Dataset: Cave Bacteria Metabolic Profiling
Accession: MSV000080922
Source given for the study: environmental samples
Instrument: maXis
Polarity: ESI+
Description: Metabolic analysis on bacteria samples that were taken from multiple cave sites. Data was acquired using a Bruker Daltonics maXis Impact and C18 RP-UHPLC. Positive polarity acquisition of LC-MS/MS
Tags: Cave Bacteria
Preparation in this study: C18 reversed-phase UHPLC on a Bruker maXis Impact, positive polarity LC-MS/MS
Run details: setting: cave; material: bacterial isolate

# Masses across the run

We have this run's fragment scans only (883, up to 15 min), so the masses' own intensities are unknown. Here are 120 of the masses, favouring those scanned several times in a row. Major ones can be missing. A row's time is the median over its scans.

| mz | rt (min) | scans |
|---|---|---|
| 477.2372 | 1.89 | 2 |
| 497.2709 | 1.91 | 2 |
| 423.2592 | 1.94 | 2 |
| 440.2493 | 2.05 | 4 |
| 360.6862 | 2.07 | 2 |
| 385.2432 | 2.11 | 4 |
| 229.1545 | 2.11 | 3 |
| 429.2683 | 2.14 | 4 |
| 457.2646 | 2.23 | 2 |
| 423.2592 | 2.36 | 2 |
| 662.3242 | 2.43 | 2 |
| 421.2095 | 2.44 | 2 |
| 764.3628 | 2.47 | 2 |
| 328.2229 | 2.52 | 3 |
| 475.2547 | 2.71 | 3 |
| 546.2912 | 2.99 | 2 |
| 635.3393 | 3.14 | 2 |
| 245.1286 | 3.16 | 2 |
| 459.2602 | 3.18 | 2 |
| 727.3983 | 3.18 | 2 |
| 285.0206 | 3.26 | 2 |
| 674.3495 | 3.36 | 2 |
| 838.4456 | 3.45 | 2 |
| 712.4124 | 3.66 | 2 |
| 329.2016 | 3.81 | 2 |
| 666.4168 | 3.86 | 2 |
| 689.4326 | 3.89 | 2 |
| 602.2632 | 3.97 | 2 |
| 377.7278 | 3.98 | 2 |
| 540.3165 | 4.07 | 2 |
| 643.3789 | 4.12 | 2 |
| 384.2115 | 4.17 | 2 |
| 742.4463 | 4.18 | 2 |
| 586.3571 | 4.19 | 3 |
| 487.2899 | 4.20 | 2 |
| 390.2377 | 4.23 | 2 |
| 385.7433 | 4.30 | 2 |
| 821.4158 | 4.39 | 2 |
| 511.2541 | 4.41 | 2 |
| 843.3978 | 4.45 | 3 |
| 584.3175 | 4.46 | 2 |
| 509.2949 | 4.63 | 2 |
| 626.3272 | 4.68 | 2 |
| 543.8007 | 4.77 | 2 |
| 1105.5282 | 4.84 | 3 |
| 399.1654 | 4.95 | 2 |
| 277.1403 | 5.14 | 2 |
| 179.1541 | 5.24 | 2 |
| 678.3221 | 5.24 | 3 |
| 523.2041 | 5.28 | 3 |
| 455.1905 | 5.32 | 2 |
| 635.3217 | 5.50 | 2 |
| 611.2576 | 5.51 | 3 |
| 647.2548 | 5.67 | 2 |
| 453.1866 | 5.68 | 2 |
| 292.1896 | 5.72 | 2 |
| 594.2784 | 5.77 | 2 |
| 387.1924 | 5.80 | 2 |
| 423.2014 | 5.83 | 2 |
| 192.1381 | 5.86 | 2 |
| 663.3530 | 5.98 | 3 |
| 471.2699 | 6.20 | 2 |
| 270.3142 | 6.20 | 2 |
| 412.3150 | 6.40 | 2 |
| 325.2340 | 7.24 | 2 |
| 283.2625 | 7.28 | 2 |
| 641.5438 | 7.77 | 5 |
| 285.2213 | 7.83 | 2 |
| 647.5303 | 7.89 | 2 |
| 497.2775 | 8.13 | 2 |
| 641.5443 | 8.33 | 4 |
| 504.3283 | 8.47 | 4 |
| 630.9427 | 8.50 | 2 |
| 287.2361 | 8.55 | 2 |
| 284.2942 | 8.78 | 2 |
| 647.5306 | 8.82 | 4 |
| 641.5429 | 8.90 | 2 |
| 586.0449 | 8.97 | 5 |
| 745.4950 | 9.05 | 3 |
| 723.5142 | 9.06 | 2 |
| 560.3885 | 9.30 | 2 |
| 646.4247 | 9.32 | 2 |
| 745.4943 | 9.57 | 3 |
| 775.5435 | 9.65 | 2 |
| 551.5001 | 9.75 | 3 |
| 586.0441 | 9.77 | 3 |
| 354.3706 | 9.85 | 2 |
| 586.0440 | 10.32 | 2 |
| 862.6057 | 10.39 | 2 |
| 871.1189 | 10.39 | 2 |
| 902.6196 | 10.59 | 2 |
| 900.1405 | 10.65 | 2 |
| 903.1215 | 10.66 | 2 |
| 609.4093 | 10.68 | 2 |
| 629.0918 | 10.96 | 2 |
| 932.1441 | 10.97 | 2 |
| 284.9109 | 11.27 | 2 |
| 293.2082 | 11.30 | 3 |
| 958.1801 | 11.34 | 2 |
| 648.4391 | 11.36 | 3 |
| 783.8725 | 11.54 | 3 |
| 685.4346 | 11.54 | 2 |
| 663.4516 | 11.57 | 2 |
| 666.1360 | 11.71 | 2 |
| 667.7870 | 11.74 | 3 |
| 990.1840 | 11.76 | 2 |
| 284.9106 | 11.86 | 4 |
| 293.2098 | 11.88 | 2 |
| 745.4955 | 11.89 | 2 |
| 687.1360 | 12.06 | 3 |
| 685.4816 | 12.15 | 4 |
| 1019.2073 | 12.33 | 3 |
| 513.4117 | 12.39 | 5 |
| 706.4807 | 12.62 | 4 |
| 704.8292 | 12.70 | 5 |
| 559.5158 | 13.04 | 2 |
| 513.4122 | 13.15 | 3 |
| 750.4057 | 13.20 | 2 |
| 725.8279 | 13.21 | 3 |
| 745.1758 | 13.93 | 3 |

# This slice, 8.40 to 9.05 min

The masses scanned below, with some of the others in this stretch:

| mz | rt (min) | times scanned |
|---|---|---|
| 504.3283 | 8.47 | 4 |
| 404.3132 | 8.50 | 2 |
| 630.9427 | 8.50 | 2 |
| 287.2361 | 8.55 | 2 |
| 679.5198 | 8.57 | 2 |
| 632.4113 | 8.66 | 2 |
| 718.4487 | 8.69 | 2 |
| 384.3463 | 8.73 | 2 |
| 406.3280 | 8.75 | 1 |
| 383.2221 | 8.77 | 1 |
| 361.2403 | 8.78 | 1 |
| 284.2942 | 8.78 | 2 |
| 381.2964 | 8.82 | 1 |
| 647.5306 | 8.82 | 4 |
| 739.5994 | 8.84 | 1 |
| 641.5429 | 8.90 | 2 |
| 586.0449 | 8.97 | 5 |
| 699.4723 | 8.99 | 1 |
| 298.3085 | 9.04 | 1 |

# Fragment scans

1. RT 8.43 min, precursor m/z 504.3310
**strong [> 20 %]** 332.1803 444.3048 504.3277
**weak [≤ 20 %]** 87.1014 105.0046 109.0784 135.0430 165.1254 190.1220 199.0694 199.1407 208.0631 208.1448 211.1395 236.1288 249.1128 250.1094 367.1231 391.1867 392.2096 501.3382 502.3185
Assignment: Best ion formula, uncertain: C27H47NNaO6+. This scan alone may not settle the call.

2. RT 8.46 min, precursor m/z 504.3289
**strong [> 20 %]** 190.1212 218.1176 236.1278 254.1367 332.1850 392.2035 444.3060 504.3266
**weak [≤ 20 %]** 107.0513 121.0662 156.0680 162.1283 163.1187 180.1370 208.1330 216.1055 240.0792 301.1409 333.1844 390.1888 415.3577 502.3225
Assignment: Ion C27H47NNaO6+, likely [M+Na]+ of C27H47NO6; structure open. This scan alone may not settle the call. (p = 0.84).
Assigned peaks:
  m/z 121.0662 C8H9O+
  m/z 162.1283 C11H16N+
  m/z 301.1409 C16H22NaO4+
  m/z 332.1850 C17H27NNaO4+
  m/z 390.1888 C19H29NNaO6+
  m/z 392.2035 C19H31NNaO6+
  m/z 444.3060 C25H43NNaO4+ (loss of C2H4O2)

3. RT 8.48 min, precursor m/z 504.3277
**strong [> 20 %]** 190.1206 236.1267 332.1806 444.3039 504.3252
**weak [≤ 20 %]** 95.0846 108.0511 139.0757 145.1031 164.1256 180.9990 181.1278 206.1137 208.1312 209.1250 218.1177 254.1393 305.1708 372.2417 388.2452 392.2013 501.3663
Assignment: Ion C27H47NNaO6+, likely [M+Na]+ of C27H47NO6; structure open. This scan alone may not settle the call. (p = 0.86).
Assigned peaks:
  m/z 139.0757 C8H11O2+
  m/z 145.1031 C11H13+
  m/z 206.1137 C10H17NNaO2+
  m/z 305.1708 C16H26NaO4+
  m/z 332.1806 C17H27NNaO4+
  m/z 388.2452 C21H35NNaO4+
  m/z 392.2013 C19H31NNaO6+
  m/z 444.3039 C25H43NNaO4+ (loss of C2H4O2)
  m/z 504.3252 C27H47NNaO6+ (precursor)

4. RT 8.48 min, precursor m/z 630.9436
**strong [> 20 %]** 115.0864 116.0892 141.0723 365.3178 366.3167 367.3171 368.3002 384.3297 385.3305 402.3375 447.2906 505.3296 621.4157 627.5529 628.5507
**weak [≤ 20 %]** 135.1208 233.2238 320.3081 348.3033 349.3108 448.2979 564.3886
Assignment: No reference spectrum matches. No confident formula. Low-mass fragments fit 115.0864 C5H11N2O+.

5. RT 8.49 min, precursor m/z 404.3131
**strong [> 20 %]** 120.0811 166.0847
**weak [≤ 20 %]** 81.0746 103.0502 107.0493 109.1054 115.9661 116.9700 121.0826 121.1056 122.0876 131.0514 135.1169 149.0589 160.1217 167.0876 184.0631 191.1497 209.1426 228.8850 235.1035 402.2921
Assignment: Likely Phe-C16:0, CCCCCCCCCCCCCCCC(=O)NC(Cc1ccccc1)C(=O)O or a close isomer (C25H41NO3, [M+H]+). (p = 0.77). Likely class: Carboxylic acids and derivatives.
Assigned peaks:
  m/z 120.0811 C8H10N+
  m/z 135.1169 C10H15+
  m/z 149.0589 C9H9O2+
  m/z 166.0847 C9H12NO2+

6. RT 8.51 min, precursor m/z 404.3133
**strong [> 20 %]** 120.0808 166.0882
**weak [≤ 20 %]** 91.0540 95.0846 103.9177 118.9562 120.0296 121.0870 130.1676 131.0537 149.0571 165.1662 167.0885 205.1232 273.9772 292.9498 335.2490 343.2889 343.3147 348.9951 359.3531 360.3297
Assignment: Tentatively Phe-C16:0, CCCCCCCCCCCCCCCC(=O)NC(Cc1ccccc1)C(=O)O or a related isomer (C25H41NO3, [M+H]+). (p = 0.52). Likely class: Carboxylic acids and derivatives.
Assigned peaks:
  m/z 91.0540 C7H7+
  m/z 95.0846 C7H11+
  m/z 120.0808 C8H10N+
  m/z 166.0882 C9H12NO2+
  m/z 205.1232 C13H17O2+
  m/z 360.3297 C24H42NO+ (loss of CO2)

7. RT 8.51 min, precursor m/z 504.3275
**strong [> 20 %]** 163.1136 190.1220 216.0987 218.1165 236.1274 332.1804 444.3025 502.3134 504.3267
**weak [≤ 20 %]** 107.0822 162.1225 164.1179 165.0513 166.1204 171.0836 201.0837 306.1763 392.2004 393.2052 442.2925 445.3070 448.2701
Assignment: Ion C27H47NNaO6+, likely [M+Na]+ of C27H47NO6; structure open. This scan alone may not settle the call. (p = 0.85).
Assigned peaks:
  m/z 163.1136 C11H15O+
  m/z 165.0513 C7H10NaO3+
  m/z 166.1204 C8H17NNaO+
  m/z 216.0987 C11H15NNaO2+
  m/z 332.1804 C17H27NNaO4+
  m/z 392.2004 C19H31NNaO6+
  m/z 448.2701 C23H39NNaO6+ (loss of C4H8)
  m/z 504.3267 C27H47NNaO6+ (precursor)

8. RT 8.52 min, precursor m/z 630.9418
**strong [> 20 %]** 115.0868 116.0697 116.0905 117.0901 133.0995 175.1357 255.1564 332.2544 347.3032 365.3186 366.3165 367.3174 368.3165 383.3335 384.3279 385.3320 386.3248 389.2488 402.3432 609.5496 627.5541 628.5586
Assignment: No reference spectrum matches. No confident formula. Low-mass fragments fit 116.0697 C5H10NO2+, 115.0868 C5H11N2O+.

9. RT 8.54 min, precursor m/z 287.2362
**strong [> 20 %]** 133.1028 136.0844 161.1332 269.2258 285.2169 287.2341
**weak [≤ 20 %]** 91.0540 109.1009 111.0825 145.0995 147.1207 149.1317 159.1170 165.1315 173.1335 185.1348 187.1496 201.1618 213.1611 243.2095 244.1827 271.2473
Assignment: Ion formula C20H31O+; adduct and structure open. (p = 1.00).
Assigned peaks:
  m/z 91.0540 C7H7+
  m/z 109.1009 C8H13+
  m/z 133.1028 C10H13+
  m/z 145.0995 C11H13+
  m/z 149.1317 C11H17+
  m/z 159.1170 C12H15+
  m/z 161.1332 C12H17+
  m/z 173.1335 C13H17+
  m/z 187.1496 C14H19+
  m/z 201.1618 C15H21+ (loss of C5H10O)
  m/z 243.2095 C18H27+ (loss of C2H4O)
  m/z 269.2258 C20H29+ (loss of H2O)
  m/z 287.2341 C20H31O+ (precursor)

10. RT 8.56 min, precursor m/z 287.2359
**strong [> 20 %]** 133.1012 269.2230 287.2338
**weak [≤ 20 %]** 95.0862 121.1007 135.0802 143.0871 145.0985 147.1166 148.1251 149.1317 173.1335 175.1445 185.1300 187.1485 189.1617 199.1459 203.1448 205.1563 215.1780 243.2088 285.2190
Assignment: Ion formula C20H31O+; adduct and structure open. (p = 0.97).
Assigned peaks:
  m/z 95.0862 C7H11+
  m/z 121.1007 C9H13+
  m/z 133.1012 C10H13+
  m/z 135.0802 C9H11O+
  m/z 143.0871 C11H11+
  m/z 147.1166 C11H15+
  m/z 149.1317 C11H17+
  m/z 173.1335 C13H17+
  m/z 187.1485 C14H19+
  m/z 189.1617 C14H21+ (loss of C6H10O)
  m/z 199.1459 C15H19+ (loss of C5H12O)
  m/z 203.1448 C14H19O+ (loss of C6H12)
  m/z 215.1780 C16H23+ (loss of C4H8O)
  m/z 243.2088 C18H27+ (loss of C2H4O)
  m/z 287.2338 C20H31O+ (precursor)

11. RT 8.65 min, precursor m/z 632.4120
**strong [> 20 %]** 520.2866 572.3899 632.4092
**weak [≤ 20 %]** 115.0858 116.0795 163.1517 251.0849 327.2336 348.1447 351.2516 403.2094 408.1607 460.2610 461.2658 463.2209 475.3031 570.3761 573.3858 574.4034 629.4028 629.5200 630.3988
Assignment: Best ion formula, uncertain: C34H59NNaO8+. This scan alone may not settle the call. (p = 0.73).
Assigned peaks:
  m/z 327.2336 C22H31O2+
  m/z 348.1447 C16H23NNaO6+
  m/z 403.2094 C21H32NaO6+
  m/z 408.1607 C18H27NNaO8+
  m/z 520.2866 C26H43NNaO8+
  m/z 572.3899 C32H55NNaO6+ (loss of C2H4O2)
  m/z 573.3858 C34H53O7+
  m/z 574.4034 C32H57NNaO6+ (loss of C2H2O2)
  m/z 632.4092 C34H59NNaO8+ (precursor)

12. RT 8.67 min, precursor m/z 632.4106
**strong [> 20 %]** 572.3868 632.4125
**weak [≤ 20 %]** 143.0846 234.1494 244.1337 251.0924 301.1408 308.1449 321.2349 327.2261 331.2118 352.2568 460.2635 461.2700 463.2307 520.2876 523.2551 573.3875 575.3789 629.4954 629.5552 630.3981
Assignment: Best ion formula, uncertain: C34H59NNaO8+. This scan alone may not settle the call. (p = 0.73).
Assigned peaks:
  m/z 234.1494 C14H20NO2+
  m/z 251.0924 C13H15O5+
  m/z 327.2261 C20H32NaO2+
  m/z 460.2635 C24H39NNaO6+
  m/z 463.2307 C23H36NaO8+
  m/z 520.2876 C26H43NNaO8+
  m/z 572.3868 C32H55NNaO6+ (loss of C2H4O2)
  m/z 632.4125 C34H59NNaO8+ (precursor)

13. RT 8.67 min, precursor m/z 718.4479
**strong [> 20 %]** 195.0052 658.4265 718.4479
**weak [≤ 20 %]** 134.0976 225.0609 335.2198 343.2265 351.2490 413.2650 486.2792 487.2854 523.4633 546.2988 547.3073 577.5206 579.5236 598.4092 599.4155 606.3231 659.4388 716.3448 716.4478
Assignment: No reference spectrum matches. No confident formula. Precursor loses C2H4O2 to 658.4265.

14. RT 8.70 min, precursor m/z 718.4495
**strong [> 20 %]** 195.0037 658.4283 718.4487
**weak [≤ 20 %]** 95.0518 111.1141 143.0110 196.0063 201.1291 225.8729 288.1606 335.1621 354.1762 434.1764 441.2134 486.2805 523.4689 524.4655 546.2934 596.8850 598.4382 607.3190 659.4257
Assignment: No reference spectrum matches. No confident formula. Precursor loses C2H4O2 to 658.4283.

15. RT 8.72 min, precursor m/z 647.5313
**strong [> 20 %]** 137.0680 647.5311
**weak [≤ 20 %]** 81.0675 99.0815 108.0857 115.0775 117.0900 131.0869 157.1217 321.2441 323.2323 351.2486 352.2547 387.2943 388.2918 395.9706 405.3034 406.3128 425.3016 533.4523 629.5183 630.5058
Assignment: Ion C37H72N2NaO5+, likely [M+Na]+ of C37H72N2O5; structure open. This ion alone may not settle the call. (p = 0.74).
Assigned peaks:
  m/z 99.0815 C6H11O+
  m/z 117.0900 C6H13O2+
  m/z 131.0869 C10H11+
  m/z 137.0680 C5H10N2NaO+
  m/z 157.1217 C9H17O2+
  m/z 351.2486 C19H36NaO4+
  m/z 387.2943 C22H40N2NaO2+
  m/z 629.5183 C37H70N2NaO4+ (loss of H2O)
  m/z 630.5058 C37H69NNaO5+ (loss of NH3)
  m/z 647.5311 C37H72N2NaO5+ (precursor)

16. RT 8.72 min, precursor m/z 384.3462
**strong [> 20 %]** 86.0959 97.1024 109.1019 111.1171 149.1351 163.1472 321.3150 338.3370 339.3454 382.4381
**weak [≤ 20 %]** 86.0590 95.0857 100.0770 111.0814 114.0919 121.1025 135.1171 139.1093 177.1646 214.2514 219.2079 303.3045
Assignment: Ion C23H46NO3+, likely [M+H]+ of C23H45NO3; structure open. (p = 0.71).
Assigned peaks:
  m/z 86.0590 C4H8NO+
  m/z 86.0959 C5H12N+
  m/z 95.0857 C7H11+
  m/z 97.1024 C7H13+
  m/z 100.0770 C5H10NO+
  m/z 109.1019 C8H13+
  m/z 111.0814 C7H11O+
  m/z 111.1171 C8H15+
  m/z 114.0919 C6H12NO+
  m/z 121.1025 C9H13+
  m/z 135.1171 C10H15+
  m/z 163.1472 C12H19+
  m/z 177.1646 C13H21+
  m/z 214.2514 C14H32N+
  m/z 303.3045 C22H39+
  m/z 321.3150 C22H41O+ (loss of CH5NO2)
Chance of each structure for C23H45NO3 [M+H]+:
  23-amino-23-oxotricosanoic acid, NC(=O)CCCCCCCCCCCCCCCCCCCCCC(=O)O: 0.10
  something else: 0.90

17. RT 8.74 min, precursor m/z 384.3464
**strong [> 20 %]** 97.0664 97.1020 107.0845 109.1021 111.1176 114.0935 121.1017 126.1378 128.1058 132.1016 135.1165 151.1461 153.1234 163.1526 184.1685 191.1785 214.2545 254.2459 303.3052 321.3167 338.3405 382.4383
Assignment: Ion formula C23H46NO3+; adduct and structure open. This scan alone may not settle the call. (p = 0.95).
Assigned peaks:
  m/z 97.0664 C6H9O+
  m/z 97.1020 C7H13+
  m/z 107.0845 C8H11+
  m/z 109.1021 C8H13+
  m/z 111.1176 C8H15+
  m/z 121.1017 C9H13+
  m/z 128.1058 C7H14NO+
  m/z 132.1016 C6H14NO2+
  m/z 135.1165 C10H15+
  m/z 184.1685 C11H22NO+
  m/z 191.1785 C14H23+
  m/z 214.2545 C14H32N+
  m/z 254.2459 C16H32NO+
  m/z 303.3052 C22H39+
  m/z 321.3167 C22H41O+ (loss of CH5NO2)
  m/z 338.3405 C22H44NO+ (loss of CH2O2)

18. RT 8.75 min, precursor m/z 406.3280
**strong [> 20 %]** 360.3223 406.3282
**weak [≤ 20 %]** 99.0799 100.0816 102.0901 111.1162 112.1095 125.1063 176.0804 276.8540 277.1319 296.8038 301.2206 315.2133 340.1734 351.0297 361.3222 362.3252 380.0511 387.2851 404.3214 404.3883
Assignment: Comes out with scan 16, and together they fit one molecule, C23H45NO3, as [M+H]+ there and [M+Na]+ here. Without that clue: Best ion formula, uncertain: C25H44NO3+. This scan alone may not settle the call.

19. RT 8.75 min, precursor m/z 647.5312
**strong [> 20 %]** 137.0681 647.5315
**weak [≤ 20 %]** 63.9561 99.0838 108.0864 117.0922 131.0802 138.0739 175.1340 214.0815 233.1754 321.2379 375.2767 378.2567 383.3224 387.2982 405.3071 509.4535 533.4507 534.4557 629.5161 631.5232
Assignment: Tentatively 5-amino-2-(9-undecanoyloxyhenicosanoylamino)pentanoic acid, CCCCCCCCCCCCC(CCCCCCCC(=O)NC(CCCN)C(=O)O)OC(=O)CCCCCCCCCC or a related isomer (C37H72N2O5, [M+Na]+). (p = 0.51). Likely class: Carboxylic acids and derivatives. This ion alone may not settle the call.
Assigned peaks:
  m/z 117.0922 C6H13O2+
  m/z 131.0802 C5H11N2O2+
  m/z 137.0681 C5H10N2NaO+
  m/z 175.1340 C9H19O3+
  m/z 233.1754 C12H25O4+
  m/z 383.3224 C20H44N2NaO3+
  m/z 387.2982 C22H40N2NaO2+
  m/z 405.3071 C22H42N2NaO3+
  m/z 629.5161 C37H70N2NaO4+ (loss of H2O)
  m/z 647.5315 C37H72N2NaO5+ (precursor)

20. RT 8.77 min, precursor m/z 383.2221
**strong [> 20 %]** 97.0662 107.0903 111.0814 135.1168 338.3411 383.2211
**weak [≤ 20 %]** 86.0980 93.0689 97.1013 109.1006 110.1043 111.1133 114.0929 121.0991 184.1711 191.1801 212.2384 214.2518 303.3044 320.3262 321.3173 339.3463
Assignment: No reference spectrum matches. No confident formula. Low-mass fragments fit 97.1013 C7H13+, 86.0980 C5H12N+. Possible markers: 86.0980 (leucine or isoleucine immonium).

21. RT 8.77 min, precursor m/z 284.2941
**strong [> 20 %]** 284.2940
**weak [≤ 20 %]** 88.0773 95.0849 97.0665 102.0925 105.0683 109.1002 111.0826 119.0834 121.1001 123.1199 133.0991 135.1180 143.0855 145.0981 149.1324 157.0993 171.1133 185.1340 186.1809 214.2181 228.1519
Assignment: Best ion formula, uncertain: C18H38NO+.

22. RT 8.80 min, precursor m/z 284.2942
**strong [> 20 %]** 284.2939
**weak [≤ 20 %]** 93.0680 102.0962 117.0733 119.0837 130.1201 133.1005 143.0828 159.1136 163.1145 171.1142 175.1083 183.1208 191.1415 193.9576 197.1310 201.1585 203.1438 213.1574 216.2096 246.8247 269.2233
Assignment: Best ion formula, uncertain: C18H38NO+. Much of the strong signal is not assigned to this ion.

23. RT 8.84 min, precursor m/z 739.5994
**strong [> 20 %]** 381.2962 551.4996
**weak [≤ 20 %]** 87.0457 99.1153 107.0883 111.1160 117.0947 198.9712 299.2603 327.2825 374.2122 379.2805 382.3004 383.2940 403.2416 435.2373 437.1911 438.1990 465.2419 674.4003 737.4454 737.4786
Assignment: Best ion formula, uncertain: C42H84NaO8+. This scan alone may not settle the call.

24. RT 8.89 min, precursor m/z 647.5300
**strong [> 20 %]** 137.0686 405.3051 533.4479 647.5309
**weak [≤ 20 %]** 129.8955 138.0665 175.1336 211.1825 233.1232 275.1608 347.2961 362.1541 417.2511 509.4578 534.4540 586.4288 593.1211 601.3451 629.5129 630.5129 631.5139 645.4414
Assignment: Tentatively 5-amino-2-(9-undecanoyloxyhenicosanoylamino)pentanoic acid, CCCCCCCCCCCCC(CCCCCCCC(=O)NC(CCCN)C(=O)O)OC(=O)CCCCCCCCCC or a related isomer (C37H72N2O5, [M+Na]+). (p = 0.52). Likely class: Carboxylic acids and derivatives. This ion alone may not settle the call.
Assigned peaks:
  m/z 137.0686 C5H10N2NaO+
  m/z 175.1336 C9H19O3+
  m/z 211.1825 C12H23N2O+
  m/z 405.3051 C22H42N2NaO3+
  m/z 630.5129 C37H69NNaO5+ (loss of NH3)
  m/z 647.5309 C37H72N2NaO5+ (precursor)

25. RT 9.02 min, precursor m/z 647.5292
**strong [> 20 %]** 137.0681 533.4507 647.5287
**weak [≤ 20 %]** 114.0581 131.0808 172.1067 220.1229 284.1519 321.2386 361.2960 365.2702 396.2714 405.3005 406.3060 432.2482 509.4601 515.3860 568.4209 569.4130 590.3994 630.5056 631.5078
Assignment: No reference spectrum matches. No confident formula. Precursor loses NH3 to 630.5056.

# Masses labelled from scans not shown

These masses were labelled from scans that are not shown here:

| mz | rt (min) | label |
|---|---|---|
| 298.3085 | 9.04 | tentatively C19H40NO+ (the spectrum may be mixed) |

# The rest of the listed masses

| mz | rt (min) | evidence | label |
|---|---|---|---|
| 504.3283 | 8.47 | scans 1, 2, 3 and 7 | probably C27H47NO6 [M+Na]+ |
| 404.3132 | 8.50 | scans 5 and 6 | likely Phe-C16:0 or an isomer, C25H41NO3 [M+H]+ |
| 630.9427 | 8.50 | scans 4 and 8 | unknown |
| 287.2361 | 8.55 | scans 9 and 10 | C20H31O+ |
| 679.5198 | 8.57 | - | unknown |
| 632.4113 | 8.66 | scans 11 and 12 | tentatively C34H59NNaO8+ |
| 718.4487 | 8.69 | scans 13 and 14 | unknown |
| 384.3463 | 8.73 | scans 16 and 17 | probably C23H45NO3 [M+H]+ |
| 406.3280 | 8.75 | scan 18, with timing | tentatively C25H44NO3+, though it may just be [M+Na]+ of the molecule that gives 384.3463 (C23H45NO3) |
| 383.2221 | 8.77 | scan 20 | unknown |
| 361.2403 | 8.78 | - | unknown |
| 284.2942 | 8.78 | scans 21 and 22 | tentatively C18H38NO+ |
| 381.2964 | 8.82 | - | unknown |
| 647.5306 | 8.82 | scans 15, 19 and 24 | tentatively 5-amino-2-(9-undecanoyloxyhenicosanoylamino)pentanoic acid or an isomer, C37H72N2O5 [M+Na]+ |
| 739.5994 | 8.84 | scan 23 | tentatively C42H84NaO8+ |
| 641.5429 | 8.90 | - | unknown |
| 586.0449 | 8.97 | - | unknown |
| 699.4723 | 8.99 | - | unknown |